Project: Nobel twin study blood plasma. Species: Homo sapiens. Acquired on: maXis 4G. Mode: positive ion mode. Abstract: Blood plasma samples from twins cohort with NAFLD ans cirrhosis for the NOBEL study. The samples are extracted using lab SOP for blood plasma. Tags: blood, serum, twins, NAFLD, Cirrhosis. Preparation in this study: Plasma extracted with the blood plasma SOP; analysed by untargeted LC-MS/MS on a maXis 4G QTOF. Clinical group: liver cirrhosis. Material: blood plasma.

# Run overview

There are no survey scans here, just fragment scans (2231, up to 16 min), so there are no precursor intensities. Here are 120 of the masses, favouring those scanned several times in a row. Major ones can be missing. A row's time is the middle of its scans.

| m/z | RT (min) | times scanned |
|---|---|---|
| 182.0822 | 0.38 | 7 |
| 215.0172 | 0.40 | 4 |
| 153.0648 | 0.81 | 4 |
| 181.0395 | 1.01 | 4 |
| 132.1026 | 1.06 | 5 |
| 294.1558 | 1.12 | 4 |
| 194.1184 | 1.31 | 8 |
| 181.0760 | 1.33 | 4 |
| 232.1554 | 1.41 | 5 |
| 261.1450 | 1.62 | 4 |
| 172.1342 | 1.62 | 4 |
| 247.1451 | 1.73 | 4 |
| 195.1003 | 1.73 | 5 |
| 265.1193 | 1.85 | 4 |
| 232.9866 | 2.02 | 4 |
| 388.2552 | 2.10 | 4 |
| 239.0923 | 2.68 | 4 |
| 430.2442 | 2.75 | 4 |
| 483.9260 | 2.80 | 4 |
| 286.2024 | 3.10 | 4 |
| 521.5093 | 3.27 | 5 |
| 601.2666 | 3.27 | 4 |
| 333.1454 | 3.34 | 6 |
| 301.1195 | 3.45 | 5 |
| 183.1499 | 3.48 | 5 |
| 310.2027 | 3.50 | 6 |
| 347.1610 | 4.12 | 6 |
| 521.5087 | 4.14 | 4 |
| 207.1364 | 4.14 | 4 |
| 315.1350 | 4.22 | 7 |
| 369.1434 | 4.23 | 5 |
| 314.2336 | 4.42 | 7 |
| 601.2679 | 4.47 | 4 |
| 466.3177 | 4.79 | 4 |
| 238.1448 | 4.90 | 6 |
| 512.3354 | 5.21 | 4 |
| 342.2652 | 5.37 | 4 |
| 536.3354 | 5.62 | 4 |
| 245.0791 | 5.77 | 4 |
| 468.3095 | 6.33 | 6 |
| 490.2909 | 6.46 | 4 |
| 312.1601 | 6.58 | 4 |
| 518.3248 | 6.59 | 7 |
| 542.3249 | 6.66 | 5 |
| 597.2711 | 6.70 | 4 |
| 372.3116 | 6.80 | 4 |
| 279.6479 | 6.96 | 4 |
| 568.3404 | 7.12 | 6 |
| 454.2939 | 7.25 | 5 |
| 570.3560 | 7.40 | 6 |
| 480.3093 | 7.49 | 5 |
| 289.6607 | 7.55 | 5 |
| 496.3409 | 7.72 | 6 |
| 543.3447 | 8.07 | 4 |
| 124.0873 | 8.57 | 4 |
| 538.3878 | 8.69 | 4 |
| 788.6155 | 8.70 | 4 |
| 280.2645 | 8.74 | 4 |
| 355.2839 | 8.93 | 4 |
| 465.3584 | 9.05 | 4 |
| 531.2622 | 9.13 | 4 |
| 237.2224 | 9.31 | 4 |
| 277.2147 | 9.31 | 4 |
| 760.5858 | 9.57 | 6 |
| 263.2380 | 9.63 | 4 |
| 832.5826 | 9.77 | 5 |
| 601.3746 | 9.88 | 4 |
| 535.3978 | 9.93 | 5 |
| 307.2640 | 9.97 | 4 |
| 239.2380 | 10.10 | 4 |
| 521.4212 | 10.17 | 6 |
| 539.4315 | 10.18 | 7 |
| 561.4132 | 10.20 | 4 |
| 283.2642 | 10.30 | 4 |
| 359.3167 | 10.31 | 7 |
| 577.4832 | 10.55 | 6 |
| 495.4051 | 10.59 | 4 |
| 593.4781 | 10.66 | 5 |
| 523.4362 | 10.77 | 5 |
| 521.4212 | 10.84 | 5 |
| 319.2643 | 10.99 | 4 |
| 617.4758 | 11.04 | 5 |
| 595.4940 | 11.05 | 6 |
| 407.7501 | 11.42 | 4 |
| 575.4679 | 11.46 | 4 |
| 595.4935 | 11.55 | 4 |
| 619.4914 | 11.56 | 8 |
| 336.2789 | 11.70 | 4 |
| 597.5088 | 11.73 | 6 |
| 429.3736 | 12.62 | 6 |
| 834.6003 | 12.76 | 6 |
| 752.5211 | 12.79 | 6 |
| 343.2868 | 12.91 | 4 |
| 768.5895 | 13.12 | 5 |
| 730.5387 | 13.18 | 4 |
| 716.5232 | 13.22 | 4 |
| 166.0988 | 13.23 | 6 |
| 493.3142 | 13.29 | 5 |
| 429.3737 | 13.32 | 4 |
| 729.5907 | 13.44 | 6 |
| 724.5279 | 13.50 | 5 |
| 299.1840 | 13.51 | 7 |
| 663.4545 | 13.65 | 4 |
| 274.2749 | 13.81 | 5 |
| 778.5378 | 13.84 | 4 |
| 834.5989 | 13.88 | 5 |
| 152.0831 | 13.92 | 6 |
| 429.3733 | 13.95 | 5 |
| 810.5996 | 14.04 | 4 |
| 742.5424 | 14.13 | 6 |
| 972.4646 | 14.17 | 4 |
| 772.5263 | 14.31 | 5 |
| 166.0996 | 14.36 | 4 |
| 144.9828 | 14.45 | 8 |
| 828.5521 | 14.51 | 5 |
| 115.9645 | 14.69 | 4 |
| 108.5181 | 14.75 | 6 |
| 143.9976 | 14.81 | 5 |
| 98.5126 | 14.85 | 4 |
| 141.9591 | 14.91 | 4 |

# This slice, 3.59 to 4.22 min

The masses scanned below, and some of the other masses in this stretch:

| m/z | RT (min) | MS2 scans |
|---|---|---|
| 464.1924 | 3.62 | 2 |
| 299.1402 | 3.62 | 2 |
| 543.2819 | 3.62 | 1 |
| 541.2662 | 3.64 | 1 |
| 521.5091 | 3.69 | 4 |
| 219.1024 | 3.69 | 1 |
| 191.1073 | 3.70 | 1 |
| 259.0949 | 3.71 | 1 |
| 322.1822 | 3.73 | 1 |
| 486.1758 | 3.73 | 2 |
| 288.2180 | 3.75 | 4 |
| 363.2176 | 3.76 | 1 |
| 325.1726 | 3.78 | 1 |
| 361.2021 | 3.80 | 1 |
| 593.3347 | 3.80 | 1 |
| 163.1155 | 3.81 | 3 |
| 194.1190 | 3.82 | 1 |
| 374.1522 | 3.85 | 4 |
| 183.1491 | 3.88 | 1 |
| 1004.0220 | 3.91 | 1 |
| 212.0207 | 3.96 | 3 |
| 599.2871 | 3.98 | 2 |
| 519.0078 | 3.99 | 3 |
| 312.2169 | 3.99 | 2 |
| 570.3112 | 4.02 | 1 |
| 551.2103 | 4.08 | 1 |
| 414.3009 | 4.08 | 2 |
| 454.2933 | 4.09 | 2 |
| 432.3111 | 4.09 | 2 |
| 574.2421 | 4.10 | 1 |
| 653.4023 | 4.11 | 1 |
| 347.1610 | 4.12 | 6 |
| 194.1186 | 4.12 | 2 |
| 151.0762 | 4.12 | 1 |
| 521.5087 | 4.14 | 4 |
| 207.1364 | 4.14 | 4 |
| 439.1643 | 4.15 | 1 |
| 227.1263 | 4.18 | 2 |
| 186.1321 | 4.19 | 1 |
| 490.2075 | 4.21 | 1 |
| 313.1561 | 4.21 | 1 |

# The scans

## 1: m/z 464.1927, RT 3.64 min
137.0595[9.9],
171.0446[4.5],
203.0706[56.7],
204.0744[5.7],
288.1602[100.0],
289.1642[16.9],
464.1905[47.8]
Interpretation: Ion C23H30NO9+, likely [M+H]+ of C23H29NO9; structure open. Class: Organooxygen compounds.
Assigned peaks: 137.0595: C8H9O2+; 171.0446: C11H7O2+; 203.0706: C12H11O3+; 288.1602: C17H22NO3+ loss of C6H8O6; 464.1905: precursor
Structure candidates for C23H29NO9 [M+H]+, most likely first: COc1cc(C=CC=CC(=O)N2CCCCC2)ccc1OC1OC(C(=O)O)C(O)C(O)C1O (in silico) (0.21); COc1ccc(C=CC=CC(=O)N2CCCCC2)cc1OC1OC(C(=O)O)C(O)C(O)C1O (in silico) (0.03); something else (0.76)

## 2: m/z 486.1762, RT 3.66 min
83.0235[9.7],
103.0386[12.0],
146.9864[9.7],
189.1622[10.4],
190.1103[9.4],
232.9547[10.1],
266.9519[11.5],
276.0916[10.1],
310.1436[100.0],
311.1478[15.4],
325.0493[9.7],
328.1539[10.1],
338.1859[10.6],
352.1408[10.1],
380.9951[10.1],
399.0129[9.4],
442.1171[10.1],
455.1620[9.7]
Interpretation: Precursor loses C6H8O6 to 310.1436. Fragments with one fitting formula: 103.0386 C4H7O3+, 83.0235 C3H3N2O+. No confident formula. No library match.

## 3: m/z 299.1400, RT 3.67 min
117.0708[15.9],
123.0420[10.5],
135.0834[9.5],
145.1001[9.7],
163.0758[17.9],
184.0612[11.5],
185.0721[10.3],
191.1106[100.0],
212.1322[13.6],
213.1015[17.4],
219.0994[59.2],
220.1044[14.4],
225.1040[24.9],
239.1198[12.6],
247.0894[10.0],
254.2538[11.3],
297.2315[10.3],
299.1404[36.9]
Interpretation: Tentative composition C17H19N2O3+. A better scan would help confirm this.

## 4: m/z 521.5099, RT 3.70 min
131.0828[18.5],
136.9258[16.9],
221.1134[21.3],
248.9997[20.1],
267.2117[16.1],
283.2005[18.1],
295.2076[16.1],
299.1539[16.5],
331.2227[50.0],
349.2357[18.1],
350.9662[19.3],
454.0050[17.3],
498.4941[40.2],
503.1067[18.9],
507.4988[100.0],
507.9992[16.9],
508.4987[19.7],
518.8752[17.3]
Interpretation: No confident formula. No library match.

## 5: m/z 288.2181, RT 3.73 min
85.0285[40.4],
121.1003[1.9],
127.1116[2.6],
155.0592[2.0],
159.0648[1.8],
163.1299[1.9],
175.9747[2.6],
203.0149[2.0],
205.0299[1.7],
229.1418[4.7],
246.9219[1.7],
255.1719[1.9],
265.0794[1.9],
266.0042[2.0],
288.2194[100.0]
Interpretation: The ion is C15H30NO4+. Class: Fatty Acyls.
Assigned peaks: 85.0285: C4H5O2+; 127.1116: C8H15O+ loss of C7H15NO3; 159.0648: C7H11O4+ loss of C8H19N; 288.2194: precursor

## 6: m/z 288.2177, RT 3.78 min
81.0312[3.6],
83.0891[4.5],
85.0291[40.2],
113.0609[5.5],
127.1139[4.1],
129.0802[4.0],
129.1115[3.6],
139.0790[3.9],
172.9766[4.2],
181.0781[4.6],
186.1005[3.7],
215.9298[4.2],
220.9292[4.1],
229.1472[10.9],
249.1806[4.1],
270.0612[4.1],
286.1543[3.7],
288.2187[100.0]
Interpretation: The ion is C15H30NO4+. Class: Fatty Acyls.
Assigned peaks: 85.0291: C4H5O2+; 113.0609: C6H9O2+ loss of C9H21NO2; 288.2187: precursor

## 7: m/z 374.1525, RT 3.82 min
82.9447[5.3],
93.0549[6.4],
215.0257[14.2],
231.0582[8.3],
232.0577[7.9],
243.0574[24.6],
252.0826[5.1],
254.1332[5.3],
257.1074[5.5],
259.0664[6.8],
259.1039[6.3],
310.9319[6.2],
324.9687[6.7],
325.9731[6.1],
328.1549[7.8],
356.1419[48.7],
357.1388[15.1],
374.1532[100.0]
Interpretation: Ion C19H21FN3O4+, likely [M+H]+ of C19H20FN3O4; structure open.
Assigned peaks: 93.0549: C3H9O3+; 231.0582: C12H8FN2O2+ loss of C7H13NO2; 252.0826: C16H11FNO+ loss of C3H10N2O3; 254.1332: C17H17FN+ loss of C2H4N2O4; 257.1074: C18H13N2+; 259.0664: C17H8FN2+; 356.1419: C19H19FN3O3+ loss of H2O; 374.1532: precursor
Structure candidates for C19H20FN3O4 [M+H]+, most likely first: N-acetylciprofloxacin, CC(=O)N1CCN(c2cc3c(cc2F)c(=O)c(C(=O)O)cn3C2CC2)CC1 (0.22); COC(=O)C1CCN(C(=NO)c2ccc(Oc3cccc(F)c3)nc2)CC1 (0.04); something else (0.74)

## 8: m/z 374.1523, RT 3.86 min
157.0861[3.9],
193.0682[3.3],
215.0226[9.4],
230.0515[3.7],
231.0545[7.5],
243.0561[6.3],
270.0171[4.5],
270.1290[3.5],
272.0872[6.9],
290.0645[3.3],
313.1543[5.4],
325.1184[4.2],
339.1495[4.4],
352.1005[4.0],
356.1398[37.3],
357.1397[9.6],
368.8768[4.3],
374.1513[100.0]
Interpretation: Tentatively N-acetylciprofloxacin, CC(=O)N1CCN(c2cc3c(cc2F)c(=O)c(C(=O)O)cn3C2CC2)CC1 (C19H20FN3O4, [M+H]+). Class: Quinolines and derivatives.
Assigned peaks: 157.0861: C8H13O3+; 231.0545: C12H9NO4+•; 270.1290: C17H17FNO+ loss of C2H4N2O3; 272.0872: C16H13FO3+•; 313.1543: C18H21N2O3+ loss of CFNO; 325.1184: C18H17N2O4+ loss of CH4FN; 356.1398: C19H19FN3O3+ loss of H2O; 374.1513: precursor
Structure candidates for C19H20FN3O4 [M+H]+, most likely first: N-acetylciprofloxacin, CC(=O)N1CCN(c2cc3c(cc2F)c(=O)c(C(=O)O)cn3C2CC2)CC1 (0.69); something else (0.31)

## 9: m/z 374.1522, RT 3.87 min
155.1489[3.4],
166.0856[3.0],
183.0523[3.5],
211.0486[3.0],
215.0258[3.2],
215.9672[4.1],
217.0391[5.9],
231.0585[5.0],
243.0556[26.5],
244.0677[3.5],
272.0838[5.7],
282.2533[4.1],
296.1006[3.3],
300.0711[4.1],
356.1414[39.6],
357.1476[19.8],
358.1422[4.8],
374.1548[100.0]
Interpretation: Tentative composition C19H21FN3O4+. Class: Quinolines and derivatives.
Assigned peaks: 217.0391: C11H7NO4+•; 231.0585: C12H8FN2O2+ loss of C7H13NO2; 356.1414: C19H19FN3O3+ loss of H2O; 374.1548: precursor
Structure candidates for C19H20FN3O4 [M+H]+, most likely first: N-acetylciprofloxacin, CC(=O)N1CCN(c2cc3c(cc2F)c(=O)c(C(=O)O)cn3C2CC2)CC1 (0.20); something else (0.80)

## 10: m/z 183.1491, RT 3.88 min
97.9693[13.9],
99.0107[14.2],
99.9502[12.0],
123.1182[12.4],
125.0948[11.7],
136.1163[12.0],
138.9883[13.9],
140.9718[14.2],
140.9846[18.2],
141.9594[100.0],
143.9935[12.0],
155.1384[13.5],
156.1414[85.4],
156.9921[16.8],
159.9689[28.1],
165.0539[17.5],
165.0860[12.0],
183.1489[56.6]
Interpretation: The ion is C10H19N2O+. A better scan would help confirm this. Much of the strong signal is not assigned to this ion.

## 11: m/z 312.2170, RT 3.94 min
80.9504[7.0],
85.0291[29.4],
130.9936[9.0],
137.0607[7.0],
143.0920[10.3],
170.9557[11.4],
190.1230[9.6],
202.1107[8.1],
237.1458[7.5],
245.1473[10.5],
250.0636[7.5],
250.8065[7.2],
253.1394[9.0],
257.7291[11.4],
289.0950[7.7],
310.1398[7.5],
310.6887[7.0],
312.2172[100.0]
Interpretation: Tentative composition C17H30NO4+.

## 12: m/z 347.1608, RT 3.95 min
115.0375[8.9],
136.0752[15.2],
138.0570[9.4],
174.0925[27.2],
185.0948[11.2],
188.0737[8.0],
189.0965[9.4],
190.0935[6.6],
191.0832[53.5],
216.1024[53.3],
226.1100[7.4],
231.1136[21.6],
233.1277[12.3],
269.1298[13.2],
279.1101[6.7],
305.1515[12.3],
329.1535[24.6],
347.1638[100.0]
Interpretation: Tentative composition C18H23N2O5+.
Assigned peaks: 136.0752: C8H10NO+; 174.0925: C11H12NO+ loss of C7H11NO4; 191.0832: C10H11N2O2+ loss of C8H12O3; 216.1024: C13H14NO2+ loss of C5H9NO3; 226.1100: C14H14N2O+•; 231.1136: C13H15N2O2+ loss of C5H8O3; 233.1277: C13H17N2O2+ loss of C5H6O3; 269.1298: C16H17N2O2+ loss of C2H6O3; 279.1101: C14H17NO5+•; 305.1515: C16H21N2O4+ loss of C2H2O; 347.1638: precursor

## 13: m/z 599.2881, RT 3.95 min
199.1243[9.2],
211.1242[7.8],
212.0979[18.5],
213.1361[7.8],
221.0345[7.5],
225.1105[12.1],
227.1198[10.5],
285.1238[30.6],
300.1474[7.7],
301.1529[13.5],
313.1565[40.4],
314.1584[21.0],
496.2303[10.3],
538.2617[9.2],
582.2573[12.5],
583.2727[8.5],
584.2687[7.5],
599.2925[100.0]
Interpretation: Ion C34H39N4O6+, likely [M+H]+ of C34H38N4O6; structure open. Class: Tetrapyrroles and derivatives.
Assigned peaks: 199.1243: C13H15N2+; 211.1242: C14H15N2+; 213.1361: C9H17N4O2+; 225.1105: C7H17N2O6+; 227.1198: C14H15N2O+; 285.1238: C16H17N2O3+; 301.1529: C12H21N4O5+; 313.1565: C18H21N2O3+; 314.1584: C13H22N4O5+•; 583.2727: C34H37N3O6+•; 584.2687: C33H36N4O6+•; 599.2925: precursor
Structure candidates for C34H38N4O6 [M+H]+, most likely first: C=CC1=C(C)C(=O)NC1=Cc1[nH]c(C(C)c2[nH]c(C=C3NC(=O)C(C)=C3C=C)c(C)c2CCC(=O)O)c(CCC(=O)O)c1C (0.22); C=CC1=C(C)C(=O)NC1=CC1=NC(C(C)c2[nH]c(C=C3NC(=O)C(C)=C3C=C)c(C)c2CCC(=O)O)C(CCC(=O)O)=C1C (0.06); C=CC1=C(C)C(=Cc2[nH]c(Cc3[nH]c(C=C4NC(=O)C(C)=C4C=C)c(C)c3CCC(=O)O)c(CCC(=O)OC)c2C)NC1=O (0.05); something else (0.67)

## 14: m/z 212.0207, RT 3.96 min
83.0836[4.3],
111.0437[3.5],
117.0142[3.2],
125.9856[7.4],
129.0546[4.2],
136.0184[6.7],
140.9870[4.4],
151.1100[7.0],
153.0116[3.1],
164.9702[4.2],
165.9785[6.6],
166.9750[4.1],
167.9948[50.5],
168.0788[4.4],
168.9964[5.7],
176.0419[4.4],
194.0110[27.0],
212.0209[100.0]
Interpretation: Tentatively 2-(1,3-benzothiazol-2-ylsulfanyl)ethanol, OCCSc1nc2ccccc2s1 (C9H9NOS2, [M+H]+). Class: Benzothiazoles. A better scan would help confirm this.
Assigned peaks: 165.9785: C7H4NS2+ loss of C2H6O; 167.9948: C7H6NS2+ loss of C2H4O; 194.0110: C9H8NS2+ loss of H2O; 212.0209: precursor
Structure candidates for C9H9NOS2 [M+H]+, most likely first: 2-(1,3-benzothiazol-2-ylsulfanyl)ethanol, OCCSc1nc2ccccc2s1 (0.68); 1-(1,3-benzothiazol-2-ylsulfanyl)ethanol, CC(O)Sc1nc2ccccc2s1 (0.03); 2-(2,1-benzothiazol-3-ylsulfanyl)ethanol, OCCSc1snc2ccccc12 (0.03); something else (0.26)

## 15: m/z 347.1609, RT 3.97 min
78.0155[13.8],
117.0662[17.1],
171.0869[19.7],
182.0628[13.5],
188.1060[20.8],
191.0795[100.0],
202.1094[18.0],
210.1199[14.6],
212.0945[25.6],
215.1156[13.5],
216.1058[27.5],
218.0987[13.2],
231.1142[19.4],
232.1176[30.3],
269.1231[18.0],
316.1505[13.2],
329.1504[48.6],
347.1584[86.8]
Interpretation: Precursor loses H2O to 329.1504. Fragments with one fitting formula: 117.0662 C4H9N2O2+. No confident formula. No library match.

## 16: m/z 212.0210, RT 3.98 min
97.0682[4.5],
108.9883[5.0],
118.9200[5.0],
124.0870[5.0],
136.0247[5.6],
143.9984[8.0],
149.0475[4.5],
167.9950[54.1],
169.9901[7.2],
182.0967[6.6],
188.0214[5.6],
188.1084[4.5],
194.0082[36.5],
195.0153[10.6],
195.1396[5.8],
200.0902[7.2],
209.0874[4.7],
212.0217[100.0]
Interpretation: Tentative composition C9H10NOS2+.

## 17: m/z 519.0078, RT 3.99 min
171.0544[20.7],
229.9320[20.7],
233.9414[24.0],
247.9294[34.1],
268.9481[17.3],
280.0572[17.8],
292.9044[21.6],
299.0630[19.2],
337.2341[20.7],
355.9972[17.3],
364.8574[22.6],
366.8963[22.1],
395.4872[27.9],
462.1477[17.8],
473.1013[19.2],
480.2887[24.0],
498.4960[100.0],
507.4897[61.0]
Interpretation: No confident formula. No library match.

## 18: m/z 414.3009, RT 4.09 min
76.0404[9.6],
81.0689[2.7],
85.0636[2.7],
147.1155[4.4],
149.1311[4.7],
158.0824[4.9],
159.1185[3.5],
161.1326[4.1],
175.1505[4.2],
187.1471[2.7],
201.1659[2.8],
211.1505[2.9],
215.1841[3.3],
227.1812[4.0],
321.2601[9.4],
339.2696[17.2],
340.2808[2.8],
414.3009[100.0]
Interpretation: Ion C26H40NO3+, likely [M+H-2H2O]+ of C26H43NO5; structure open. Class: Steroids and steroid derivatives.
Assigned peaks: 76.0404: C2H6NO2+; 158.0824: C7H12NO3+; 159.1185: C12H15+; 161.1326: C12H17+; 201.1659: C15H21+; 227.1812: C17H23+ loss of C9H17NO3; 321.2601: C24H33+ loss of C2H7NO3; 339.2696: C24H35O+ loss of C2H5NO2; 414.3009: precursor
Structure candidates, most likely first: CC(CCC(=O)NCC(=O)O)C1CCC2C3CC=C4CC(O)CCC4(C)C3CCC12C as [M+H-H2O]+ (0.09); Glycoursodeoxycholic acid, CC(CCC(=O)NCC(=O)O)C1CCC2C3C(O)CC4CC(O)CCC4(C)C3CCC12C as [M+H-2H2O]+ (0.08); Glycohyodeoxycholic acid, CC(CCC(=O)NCC(=O)O)C1CCC2C3CC(O)C4CC(O)CCC4(C)C3CCC12C as [M+H-2H2O]+ (0.04); something else (0.79)

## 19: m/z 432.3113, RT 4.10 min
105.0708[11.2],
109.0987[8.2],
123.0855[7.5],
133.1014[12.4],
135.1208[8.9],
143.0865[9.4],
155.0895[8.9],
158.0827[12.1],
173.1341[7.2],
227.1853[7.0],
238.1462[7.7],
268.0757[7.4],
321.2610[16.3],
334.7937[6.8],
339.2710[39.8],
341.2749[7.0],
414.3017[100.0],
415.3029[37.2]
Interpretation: Comes out with scan 18, and the two masses fit one molecule, C26H43NO5, as [M+H-2H2O]+ there and [M+H-H2O]+ here. So this ion is probably C26H42NO4+.
Assigned peaks: 105.0708: C8H9+; 133.1014: C10H13+; 143.0865: C11H11+; 158.0827: C7H12NO3+; 173.1341: C13H17+; 238.1462: C13H20NO3+ loss of C13H22O; 321.2610: C24H33+; 339.2710: C24H35O+ loss of C2H7NO3; 414.3017: C26H40NO3+ loss of H2O

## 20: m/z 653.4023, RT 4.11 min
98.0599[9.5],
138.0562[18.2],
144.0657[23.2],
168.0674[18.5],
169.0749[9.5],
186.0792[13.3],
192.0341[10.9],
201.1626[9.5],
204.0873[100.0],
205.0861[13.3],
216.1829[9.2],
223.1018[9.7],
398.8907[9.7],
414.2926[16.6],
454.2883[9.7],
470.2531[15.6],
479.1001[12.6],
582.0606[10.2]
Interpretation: Tentative composition C34H57N2O10+.
Assigned peaks: 98.0599: C5H8NO+; 138.0562: C7H8NO2+; 144.0657: C6H10NO3+; 186.0792: C11H10N2O+•; 204.0873: C8H14NO5+; 205.0861: C12H13O3+; 470.2531: C24H38O9+•
Structure candidates for C34H56N2O10 [M+H]+, most likely first: CC(=O)NC1C(OC2CCC3(C)C(C2)CC(O)C2C3CCC3(C)C(C(C)CCC(=O)NCC(=O)O)CCC23)OC(CO)C(O)C1O (0.15); CC(=O)NC1C(OC2CCC3(C)C(CCC4C3CC(O)C3(C)C(C(C)CCC(=O)NCC(=O)O)CCC43)C2)OC(CO)C(O)C1O (0.09); CC(=O)NC1C(OC2CC3CC(O)CCC3(C)C3CCC4(C)C(C(C)CCC(=O)NCC(=O)O)CCC4C23)OC(CO)C(O)C1O (0.08); something else (0.68)

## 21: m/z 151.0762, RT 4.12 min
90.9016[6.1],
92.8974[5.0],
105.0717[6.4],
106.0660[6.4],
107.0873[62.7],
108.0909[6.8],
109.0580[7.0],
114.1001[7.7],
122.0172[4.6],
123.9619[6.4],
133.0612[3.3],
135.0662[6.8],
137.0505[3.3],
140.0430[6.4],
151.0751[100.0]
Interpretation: The ion is C9H11O2+. A better scan would help confirm this.

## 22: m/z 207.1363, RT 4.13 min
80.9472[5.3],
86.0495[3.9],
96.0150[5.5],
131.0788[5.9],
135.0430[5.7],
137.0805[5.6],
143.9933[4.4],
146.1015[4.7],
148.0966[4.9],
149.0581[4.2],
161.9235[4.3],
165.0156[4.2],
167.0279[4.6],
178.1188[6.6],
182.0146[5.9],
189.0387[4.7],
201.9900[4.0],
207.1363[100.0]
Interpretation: Tentative composition C11H20NaO2+. This ion alone may not settle the call.

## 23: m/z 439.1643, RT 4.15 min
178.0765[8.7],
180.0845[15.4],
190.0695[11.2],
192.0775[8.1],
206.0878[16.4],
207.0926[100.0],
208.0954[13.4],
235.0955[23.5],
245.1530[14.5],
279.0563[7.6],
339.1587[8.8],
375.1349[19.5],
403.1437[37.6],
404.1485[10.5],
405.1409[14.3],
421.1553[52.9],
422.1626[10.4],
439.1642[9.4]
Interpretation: Ion C22H24ClN6O2+, likely [M+H]+ of C22H23ClN6O2; structure open. Class: Azoles.
Assigned peaks: 192.0775: C9H10N3O2+; 206.0878: C13H15Cl+•; 207.0926: C14H11N2+; 375.1349: C17H20ClN6O2+ loss of C5H4; 403.1437: C22H20ClN6+ loss of 2 H2O; 421.1553: C22H22ClN6O+ loss of H2O; 422.1626: C22H23ClN6O+•; 439.1642: precursor
Structure candidates for C22H23ClN6O2 [M+H]+, most likely first: CC(O)CCc1nc(Cl)c(CO)n1Cc1ccc(-c2ccccc2-c2nn[nH]n2)cc1 (0.19); CCCC(O)c1nc(Cl)c(CO)n1Cc1ccc(-c2ccccc2-c2nn[nH]n2)cc1 (0.15); something else (0.66)

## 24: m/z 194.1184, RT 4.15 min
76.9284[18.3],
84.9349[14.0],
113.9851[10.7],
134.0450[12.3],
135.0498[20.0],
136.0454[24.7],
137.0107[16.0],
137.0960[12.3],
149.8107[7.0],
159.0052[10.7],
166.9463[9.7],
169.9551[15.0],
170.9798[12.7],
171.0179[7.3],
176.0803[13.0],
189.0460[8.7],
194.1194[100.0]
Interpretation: The ion is C11H16NO2+. A better scan would help confirm this.

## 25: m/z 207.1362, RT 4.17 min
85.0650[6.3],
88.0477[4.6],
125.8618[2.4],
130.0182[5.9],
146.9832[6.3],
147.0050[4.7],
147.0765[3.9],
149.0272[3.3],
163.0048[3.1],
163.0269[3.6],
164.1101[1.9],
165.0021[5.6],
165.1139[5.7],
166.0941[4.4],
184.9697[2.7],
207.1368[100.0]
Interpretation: Tentative composition C11H20NaO2+. This ion alone may not settle the call.

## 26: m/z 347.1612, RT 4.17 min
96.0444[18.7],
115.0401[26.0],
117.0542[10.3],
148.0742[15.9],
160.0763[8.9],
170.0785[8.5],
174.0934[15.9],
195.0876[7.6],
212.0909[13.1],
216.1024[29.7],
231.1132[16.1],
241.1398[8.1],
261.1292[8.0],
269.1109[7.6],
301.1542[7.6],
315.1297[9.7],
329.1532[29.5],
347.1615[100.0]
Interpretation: Ion C18H23N2O5+, likely [M+H]+ of C18H22N2O5; structure open.
Assigned peaks: 96.0444: C5H6NO+; 115.0401: C5H7O3+; 117.0542: C5H9O3+; 160.0763: C10H10NO+ loss of C8H13NO4; 216.1024: C13H14NO2+ loss of C5H9NO3; 231.1132: C13H15N2O2+ loss of C5H8O3; 301.1542: C17H21N2O3+ loss of CH2O2; 329.1532: C18H21N2O4+ loss of H2O; 347.1615: precursor

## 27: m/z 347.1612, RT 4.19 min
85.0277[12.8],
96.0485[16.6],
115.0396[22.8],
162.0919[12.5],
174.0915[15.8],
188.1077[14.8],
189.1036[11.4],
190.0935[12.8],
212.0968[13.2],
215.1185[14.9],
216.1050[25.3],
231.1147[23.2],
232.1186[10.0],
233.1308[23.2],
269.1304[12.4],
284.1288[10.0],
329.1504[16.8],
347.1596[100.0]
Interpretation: Ion C18H23N2O5+, likely [M+H]+ of C18H22N2O5; structure open.
Assigned peaks: 85.0277: C4H5O2+; 115.0396: C5H7O3+; 162.0919: C10H12NO+ loss of C8H11NO4; 174.0915: C11H12NO+ loss of C7H11NO4; 188.1077: C12H14NO+ loss of C6H9NO4; 189.1036: C11H13N2O+ loss of C7H10O4; 215.1185: C13H15N2O+ loss of C5H8O4; 231.1147: C13H15N2O2+ loss of C5H8O3; 233.1308: C13H17N2O2+ loss of C5H6O3; 269.1304: C16H17N2O2+ loss of C2H6O3; 284.1288: C17H18NO3+ loss of CH5NO2; 329.1504: C18H21N2O4+ loss of H2O; 347.1596: precursor

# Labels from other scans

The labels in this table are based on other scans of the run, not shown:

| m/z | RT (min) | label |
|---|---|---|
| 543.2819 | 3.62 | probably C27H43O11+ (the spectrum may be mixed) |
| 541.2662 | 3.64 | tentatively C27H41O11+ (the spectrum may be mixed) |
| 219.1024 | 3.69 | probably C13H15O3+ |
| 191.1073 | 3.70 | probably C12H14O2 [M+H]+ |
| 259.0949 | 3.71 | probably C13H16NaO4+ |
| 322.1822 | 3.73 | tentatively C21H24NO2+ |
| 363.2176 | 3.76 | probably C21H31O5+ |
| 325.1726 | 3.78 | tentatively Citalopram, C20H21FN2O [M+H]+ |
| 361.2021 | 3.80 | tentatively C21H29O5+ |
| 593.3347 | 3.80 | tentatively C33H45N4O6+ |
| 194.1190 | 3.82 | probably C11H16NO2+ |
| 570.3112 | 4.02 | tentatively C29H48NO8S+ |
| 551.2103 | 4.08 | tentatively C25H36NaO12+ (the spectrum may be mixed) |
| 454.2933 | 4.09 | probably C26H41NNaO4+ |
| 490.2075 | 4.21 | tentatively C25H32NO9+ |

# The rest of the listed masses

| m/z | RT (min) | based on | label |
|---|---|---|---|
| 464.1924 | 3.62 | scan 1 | probably C23H29NO9 [M+H]+ |
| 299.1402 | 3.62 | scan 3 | tentatively C17H19N2O3+ |
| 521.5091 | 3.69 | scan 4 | unassigned |
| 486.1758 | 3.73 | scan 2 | unassigned |
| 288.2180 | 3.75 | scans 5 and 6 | C15H30NO4+ |
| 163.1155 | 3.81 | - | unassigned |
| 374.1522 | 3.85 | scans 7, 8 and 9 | tentatively N-acetylciprofloxacin, C19H20FN3O4 [M+H]+ |
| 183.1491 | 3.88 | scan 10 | probably C10H19N2O+ (the spectrum may be mixed) |
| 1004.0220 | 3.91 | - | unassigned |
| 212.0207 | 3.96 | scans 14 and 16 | tentatively 2-(1,3-benzothiazol-2-ylsulfanyl)ethanol, C9H9NOS2 [M+H]+, usually a lab contaminant |
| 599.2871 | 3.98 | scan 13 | probably C34H38N4O6 [M+H]+ |
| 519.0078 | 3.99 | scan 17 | unassigned |
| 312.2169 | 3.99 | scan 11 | tentatively C17H30NO4+ |
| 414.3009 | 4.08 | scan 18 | probably C26H43NO5 [M+H-2H2O]+ |
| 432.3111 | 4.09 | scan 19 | C26H42NO4+ |
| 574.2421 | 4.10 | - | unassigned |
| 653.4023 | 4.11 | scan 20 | tentatively C34H57N2O10+ |
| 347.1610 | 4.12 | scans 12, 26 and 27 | probably C18H22N2O5 [M+H]+ |
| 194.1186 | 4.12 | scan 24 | probably C11H16NO2+ |
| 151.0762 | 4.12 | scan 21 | probably C9H11O2+ |
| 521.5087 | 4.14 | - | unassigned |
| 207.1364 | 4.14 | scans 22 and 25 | tentatively C11H20NaO2+ |
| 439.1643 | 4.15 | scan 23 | probably C22H23ClN6O2 [M+H]+ |
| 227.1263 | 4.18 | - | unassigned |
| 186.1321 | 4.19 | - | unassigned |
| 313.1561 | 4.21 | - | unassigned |